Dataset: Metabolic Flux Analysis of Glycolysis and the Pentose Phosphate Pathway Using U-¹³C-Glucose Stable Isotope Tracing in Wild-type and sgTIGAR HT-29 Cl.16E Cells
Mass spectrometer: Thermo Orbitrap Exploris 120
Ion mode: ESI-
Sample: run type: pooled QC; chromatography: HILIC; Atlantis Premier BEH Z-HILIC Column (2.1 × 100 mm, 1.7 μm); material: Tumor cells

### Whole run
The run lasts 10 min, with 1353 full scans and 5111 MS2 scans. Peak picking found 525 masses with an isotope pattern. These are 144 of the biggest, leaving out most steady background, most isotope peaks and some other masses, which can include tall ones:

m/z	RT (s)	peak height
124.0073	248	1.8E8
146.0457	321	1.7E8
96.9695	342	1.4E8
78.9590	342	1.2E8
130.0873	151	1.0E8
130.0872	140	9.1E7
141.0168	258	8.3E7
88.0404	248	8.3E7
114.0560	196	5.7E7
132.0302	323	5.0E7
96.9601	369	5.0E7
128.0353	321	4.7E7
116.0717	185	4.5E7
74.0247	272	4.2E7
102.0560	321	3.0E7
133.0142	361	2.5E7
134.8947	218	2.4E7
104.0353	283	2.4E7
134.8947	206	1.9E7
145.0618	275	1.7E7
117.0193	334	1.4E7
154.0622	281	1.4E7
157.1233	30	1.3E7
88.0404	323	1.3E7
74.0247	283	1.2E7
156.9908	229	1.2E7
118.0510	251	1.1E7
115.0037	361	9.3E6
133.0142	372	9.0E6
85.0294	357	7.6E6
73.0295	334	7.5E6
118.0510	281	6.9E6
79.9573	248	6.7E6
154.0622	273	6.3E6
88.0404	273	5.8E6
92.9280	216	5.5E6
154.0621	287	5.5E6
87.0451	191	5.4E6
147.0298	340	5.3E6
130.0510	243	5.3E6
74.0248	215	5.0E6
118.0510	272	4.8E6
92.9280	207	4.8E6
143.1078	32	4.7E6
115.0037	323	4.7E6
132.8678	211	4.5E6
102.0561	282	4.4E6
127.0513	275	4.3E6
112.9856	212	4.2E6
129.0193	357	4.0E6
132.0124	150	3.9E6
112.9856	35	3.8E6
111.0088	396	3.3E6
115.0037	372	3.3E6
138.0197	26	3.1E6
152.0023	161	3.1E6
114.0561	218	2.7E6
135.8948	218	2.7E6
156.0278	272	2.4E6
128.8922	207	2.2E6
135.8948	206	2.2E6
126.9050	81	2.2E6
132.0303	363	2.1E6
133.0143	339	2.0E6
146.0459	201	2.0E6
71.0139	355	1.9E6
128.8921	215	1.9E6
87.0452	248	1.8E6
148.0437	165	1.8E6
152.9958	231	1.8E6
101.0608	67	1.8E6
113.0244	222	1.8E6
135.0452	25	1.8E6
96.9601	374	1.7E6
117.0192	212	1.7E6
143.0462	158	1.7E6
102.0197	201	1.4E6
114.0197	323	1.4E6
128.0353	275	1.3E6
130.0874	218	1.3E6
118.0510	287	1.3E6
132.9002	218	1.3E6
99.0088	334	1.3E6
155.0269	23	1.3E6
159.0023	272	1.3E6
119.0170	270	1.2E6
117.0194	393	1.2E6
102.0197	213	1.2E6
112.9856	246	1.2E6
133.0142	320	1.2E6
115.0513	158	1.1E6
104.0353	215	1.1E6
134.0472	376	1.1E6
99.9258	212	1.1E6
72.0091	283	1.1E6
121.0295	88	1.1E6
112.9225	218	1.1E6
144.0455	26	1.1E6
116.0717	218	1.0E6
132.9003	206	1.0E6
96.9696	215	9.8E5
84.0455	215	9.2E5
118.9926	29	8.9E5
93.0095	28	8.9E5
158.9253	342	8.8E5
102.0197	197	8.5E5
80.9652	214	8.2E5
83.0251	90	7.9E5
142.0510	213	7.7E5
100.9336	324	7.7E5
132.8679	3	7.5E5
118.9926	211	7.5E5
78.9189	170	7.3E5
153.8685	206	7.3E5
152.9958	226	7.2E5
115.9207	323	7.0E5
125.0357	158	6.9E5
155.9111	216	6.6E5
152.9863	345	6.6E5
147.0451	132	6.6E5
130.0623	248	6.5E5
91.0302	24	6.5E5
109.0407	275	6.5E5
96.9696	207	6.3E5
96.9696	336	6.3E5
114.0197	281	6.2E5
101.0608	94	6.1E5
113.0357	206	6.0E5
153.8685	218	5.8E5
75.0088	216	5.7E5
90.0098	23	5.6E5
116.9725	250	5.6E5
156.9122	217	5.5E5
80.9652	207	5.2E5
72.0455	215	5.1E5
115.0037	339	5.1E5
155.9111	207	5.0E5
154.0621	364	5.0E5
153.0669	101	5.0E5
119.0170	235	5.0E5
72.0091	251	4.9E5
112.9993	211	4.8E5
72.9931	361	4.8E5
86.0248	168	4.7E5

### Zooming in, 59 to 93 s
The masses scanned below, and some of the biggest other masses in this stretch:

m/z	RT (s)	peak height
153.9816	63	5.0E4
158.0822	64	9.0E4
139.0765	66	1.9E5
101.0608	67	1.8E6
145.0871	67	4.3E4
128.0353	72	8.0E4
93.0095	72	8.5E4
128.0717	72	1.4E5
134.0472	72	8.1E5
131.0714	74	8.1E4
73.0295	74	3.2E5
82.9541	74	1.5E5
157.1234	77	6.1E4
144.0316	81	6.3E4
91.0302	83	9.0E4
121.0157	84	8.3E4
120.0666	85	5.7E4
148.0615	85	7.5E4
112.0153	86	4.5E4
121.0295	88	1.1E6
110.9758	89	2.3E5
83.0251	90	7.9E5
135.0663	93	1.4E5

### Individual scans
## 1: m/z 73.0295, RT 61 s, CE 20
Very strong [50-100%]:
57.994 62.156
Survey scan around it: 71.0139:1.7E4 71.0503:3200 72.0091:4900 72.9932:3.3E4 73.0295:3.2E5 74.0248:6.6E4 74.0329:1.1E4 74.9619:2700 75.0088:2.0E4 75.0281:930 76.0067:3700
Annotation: Composition C3H5O2-; not identified further. May be an in-source fragment. Much of the strong signal is not assigned to this ion.

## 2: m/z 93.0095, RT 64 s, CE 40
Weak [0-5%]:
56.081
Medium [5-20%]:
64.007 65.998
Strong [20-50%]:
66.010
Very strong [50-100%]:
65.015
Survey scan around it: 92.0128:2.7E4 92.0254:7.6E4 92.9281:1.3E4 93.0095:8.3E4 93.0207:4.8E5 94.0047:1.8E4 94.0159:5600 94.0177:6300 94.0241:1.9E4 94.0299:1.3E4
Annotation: Ion C4HN2O-, likely [M-H]- of C4H2N2O; structure open. Confidence 0.97.
Assigned peaks: m/z 65.015 C3HN2- loss of CO; m/z 65.998 C3NO- loss of HCN
Structure candidates for C4H2N2O [M-H]-, most likely first: 2-(hydroxymethylidene)propanedinitrile, N#CC(C#N)=CO: 0.23; none of these: 0.77

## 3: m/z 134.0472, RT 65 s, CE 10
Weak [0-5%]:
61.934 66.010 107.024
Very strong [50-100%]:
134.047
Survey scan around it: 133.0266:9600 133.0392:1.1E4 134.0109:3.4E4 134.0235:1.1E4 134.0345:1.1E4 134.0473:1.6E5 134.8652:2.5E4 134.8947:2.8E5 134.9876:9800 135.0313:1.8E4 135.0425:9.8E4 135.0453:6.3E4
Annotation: Composition C5H4N5-; not identified further. Confidence 0.99.

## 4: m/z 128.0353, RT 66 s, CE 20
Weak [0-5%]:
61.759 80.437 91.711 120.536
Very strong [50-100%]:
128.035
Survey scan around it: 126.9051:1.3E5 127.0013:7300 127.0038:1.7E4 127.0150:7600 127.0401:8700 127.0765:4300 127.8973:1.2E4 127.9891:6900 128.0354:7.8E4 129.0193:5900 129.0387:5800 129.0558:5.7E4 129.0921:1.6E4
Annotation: Tentative composition C5H6NO3-. Another ion of the same compound would help confirm this.

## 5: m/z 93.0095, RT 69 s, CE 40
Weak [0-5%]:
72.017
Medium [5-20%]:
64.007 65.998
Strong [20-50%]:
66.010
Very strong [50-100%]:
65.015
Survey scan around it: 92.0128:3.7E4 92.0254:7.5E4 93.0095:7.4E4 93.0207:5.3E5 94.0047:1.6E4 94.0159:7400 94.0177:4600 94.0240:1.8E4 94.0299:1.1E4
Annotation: Ion C4HN2O-, likely [M-H]- of C4H2N2O; structure open. Confidence 0.97.
Assigned peaks: m/z 65.015 C3HN2- loss of CO; m/z 65.998 C3NO- loss of HCN
Structure candidates for C4H2N2O [M-H]-, most likely first: 2-(hydroxymethylidene)propanedinitrile, N#CC(C#N)=CO: 0.23; none of these: 0.77

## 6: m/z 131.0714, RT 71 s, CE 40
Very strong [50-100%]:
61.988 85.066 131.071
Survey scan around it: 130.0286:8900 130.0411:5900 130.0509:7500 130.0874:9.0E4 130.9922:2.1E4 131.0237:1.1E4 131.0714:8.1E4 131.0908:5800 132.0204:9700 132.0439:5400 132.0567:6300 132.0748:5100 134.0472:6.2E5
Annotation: Composition C6H11O3-; not identified further.

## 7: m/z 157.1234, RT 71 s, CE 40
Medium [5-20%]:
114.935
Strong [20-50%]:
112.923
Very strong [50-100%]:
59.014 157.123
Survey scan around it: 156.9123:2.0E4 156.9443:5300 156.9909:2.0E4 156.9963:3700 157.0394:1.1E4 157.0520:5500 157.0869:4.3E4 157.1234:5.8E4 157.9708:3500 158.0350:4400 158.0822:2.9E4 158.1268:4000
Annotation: Ion C9H17O2-, likely [M-H]- of C9H18O2; structure open. Confidence 0.98.
Assigned peaks: m/z 59.014 C2H3O2- loss of C7H14; m/z 157.123 C9H17O2- (precursor)
Structure candidates for C9H18O2 [M-H]-, most likely first: Heptyl acetate, CCCCCCCOC(C)=O: 0.27; 3,5,5-trimethyl-hexanoic acid, CC(CC(=O)O)CC(C)(C)C: 0.07; none of these: 0.66

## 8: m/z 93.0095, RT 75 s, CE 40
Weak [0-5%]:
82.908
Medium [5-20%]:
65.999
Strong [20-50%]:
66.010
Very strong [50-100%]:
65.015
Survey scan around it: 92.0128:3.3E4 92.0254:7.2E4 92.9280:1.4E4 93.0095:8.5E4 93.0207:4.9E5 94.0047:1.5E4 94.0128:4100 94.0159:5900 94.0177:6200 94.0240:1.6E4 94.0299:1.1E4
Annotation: Ion C4HN2O-, likely [M-H]- of C4H2N2O; structure open. Confidence 0.97.
Assigned peaks: m/z 65.015 C3HN2- loss of CO; m/z 65.999 C3NO- loss of HCN
Structure candidates for C4H2N2O [M-H]-, most likely first: 2-(hydroxymethylidene)propanedinitrile, N#CC(C#N)=CO: 0.23; none of these: 0.77

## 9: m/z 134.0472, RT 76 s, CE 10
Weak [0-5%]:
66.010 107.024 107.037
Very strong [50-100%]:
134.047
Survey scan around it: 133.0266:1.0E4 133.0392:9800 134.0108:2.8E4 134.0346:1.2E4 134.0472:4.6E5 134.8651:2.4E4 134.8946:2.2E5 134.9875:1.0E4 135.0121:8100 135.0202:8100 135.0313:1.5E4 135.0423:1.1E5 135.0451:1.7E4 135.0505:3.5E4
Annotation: Composition C5H4N5-; not identified further. Confidence 1.00.
Assigned peaks: m/z 107.037 C4H3N4- loss of HCN; m/z 134.047 C5H4N5- (precursor)

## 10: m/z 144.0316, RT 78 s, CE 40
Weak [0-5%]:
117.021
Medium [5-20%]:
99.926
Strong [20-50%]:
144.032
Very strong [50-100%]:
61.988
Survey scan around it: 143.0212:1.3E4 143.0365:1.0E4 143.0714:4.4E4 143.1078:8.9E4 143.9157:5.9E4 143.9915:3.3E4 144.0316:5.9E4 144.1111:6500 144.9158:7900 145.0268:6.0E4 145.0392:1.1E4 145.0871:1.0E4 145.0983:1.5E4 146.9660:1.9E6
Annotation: Tentative composition C6H2N5-. Much of the strong signal is not assigned to this ion. The spectrum may be mixed.

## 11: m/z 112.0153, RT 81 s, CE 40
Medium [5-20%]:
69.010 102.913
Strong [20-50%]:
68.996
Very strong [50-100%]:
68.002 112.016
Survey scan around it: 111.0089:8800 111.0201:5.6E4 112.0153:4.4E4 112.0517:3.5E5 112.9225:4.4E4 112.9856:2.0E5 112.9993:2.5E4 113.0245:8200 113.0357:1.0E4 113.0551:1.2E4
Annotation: Ion C3H2N3O2-, likely [M-H]- of C3H3N3O2; structure open. Confidence 0.98.
Assigned peaks: m/z 68.002 C2N2O-•; m/z 69.010 C2HN2O- loss of HNCO; m/z 112.016 C3H2N3O2- (precursor)

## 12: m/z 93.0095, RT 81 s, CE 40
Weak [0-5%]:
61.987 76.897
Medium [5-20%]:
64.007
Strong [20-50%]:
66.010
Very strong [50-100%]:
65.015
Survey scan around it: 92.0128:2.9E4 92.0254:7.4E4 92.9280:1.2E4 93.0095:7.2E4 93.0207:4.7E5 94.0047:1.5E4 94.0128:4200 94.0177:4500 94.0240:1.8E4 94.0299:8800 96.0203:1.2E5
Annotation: Ion C4HN2O-, likely [M-H]- of C4H2N2O; structure open. Confidence 0.97.
Assigned peaks: m/z 64.007 C3N2-•; m/z 65.015 C3HN2- loss of CO
Structure candidates for C4H2N2O [M-H]-, most likely first: 2-(hydroxymethylidene)propanedinitrile, N#CC(C#N)=CO: 0.23; none of these: 0.77

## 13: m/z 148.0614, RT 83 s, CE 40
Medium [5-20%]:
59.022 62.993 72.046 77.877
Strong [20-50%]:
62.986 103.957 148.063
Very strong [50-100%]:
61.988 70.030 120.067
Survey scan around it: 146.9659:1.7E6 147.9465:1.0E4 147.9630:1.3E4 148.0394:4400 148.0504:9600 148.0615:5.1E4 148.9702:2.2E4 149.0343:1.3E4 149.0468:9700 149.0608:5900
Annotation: Tentative composition C5H10NO4-. Another ion of the same compound would help confirm this. Confidence 0.64.
Assigned peaks: m/z 70.030 C3H4NO- loss of C2H6O3; m/z 72.046 C3H6NO- loss of C2H4O3; m/z 120.067 C4H10NO3- loss of CO

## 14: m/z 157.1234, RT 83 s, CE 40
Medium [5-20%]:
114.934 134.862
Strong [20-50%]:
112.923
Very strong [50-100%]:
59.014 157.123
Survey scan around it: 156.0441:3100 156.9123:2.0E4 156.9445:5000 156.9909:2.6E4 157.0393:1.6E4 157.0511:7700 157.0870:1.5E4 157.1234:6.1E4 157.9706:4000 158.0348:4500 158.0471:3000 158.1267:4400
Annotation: Ion C9H17O2-, likely [M-H]- of C9H18O2; structure open. Confidence 0.97.
Assigned peaks: m/z 59.014 C2H3O2- loss of C7H14; m/z 157.123 C9H17O2- (precursor)
Structure candidates for C9H18O2 [M-H]-, most likely first: Heptyl acetate, CCCCCCCOC(C)=O: 0.27; 3,5,5-trimethyl-hexanoic acid, CC(CC(=O)O)CC(C)(C)C: 0.07; none of these: 0.66

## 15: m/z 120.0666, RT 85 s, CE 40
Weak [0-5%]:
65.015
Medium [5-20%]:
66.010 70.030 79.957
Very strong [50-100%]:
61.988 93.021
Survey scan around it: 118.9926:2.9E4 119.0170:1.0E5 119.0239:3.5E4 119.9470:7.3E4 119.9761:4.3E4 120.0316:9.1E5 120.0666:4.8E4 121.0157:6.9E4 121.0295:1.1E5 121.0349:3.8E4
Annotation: Composition C4H10NO3-; not identified further. The spectrum may be mixed.

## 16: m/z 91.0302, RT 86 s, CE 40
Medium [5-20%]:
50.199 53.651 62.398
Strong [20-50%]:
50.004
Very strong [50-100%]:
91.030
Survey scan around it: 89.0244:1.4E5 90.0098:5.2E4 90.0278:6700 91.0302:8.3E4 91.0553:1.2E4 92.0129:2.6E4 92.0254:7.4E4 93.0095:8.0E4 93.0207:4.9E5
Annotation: Ion C5H3N2-, likely [M-H]- of C5H4N2; structure open. This scan alone may not settle the call. Confidence 0.80.
Assigned peaks: m/z 50.004 C3N- loss of C2H3N; m/z 91.030 C5H3N2- (precursor)
Structure candidates for C5H4N2 [M-H]-, most likely first: Pyrrole-2-carbonitrile, N#Cc1ccc[nH]1: 0.22; 1H-pyrrole-3-carbonitrile, N#Cc1cc[nH]c1: 0.03; none of these: 0.75

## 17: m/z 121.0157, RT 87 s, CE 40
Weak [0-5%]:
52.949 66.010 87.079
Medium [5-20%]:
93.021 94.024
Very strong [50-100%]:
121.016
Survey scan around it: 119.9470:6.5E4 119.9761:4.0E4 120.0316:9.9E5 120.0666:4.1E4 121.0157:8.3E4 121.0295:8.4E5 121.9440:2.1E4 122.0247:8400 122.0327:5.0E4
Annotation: Tentative composition C4HN4O-. This scan alone may not settle the call. The spectrum may be mixed.

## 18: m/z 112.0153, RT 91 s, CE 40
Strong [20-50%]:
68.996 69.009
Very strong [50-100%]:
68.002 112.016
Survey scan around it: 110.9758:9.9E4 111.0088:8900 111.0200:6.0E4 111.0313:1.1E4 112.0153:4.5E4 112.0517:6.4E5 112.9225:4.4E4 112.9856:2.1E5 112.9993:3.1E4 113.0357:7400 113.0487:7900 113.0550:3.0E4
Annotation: Ion C3H2N3O2-, likely [M-H]- of C3H3N3O2; structure open. Confidence 0.99.
Assigned peaks: m/z 68.002 C2N2O-•; m/z 69.009 C2HN2O- loss of HNCO; m/z 112.016 C3H2N3O2- (precursor)

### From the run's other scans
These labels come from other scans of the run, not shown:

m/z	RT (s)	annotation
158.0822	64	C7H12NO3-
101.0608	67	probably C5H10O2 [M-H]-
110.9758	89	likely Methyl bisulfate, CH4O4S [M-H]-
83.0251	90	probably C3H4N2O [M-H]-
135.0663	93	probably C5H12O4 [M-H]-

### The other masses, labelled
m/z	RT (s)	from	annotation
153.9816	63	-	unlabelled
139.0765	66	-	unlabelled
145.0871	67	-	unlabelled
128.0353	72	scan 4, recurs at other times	tentatively C5H6NO3- (perhaps background, or a peak's tail)
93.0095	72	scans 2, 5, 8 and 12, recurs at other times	probably C4H2N2O [M-H]- (perhaps background, or a peak's tail)
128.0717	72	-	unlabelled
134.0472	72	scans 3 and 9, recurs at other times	C5H4N5- (perhaps background, or a peak's tail)
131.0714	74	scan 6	probably C6H11O3-
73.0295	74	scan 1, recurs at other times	probably C3H5O2- (the spectrum may be mixed) (perhaps background, or a peak's tail)
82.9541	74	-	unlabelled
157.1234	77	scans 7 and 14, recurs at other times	probably C9H18O2 [M-H]- (perhaps background, or a peak's tail)
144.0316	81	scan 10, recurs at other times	tentatively C6H2N5- (the spectrum may be mixed) (perhaps background, or a peak's tail)
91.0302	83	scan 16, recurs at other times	probably C5H4N2 [M-H]- (perhaps background, or a peak's tail)
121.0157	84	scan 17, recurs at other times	tentatively C4HN4O- (the spectrum may be mixed) (perhaps background, or a peak's tail)
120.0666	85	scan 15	probably C4H10NO3- (the spectrum may be mixed)
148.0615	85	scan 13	tentatively C5H10NO4-
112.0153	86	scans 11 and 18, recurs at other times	probably C3H3N3O2 [M-H]- (perhaps background, or a peak's tail)
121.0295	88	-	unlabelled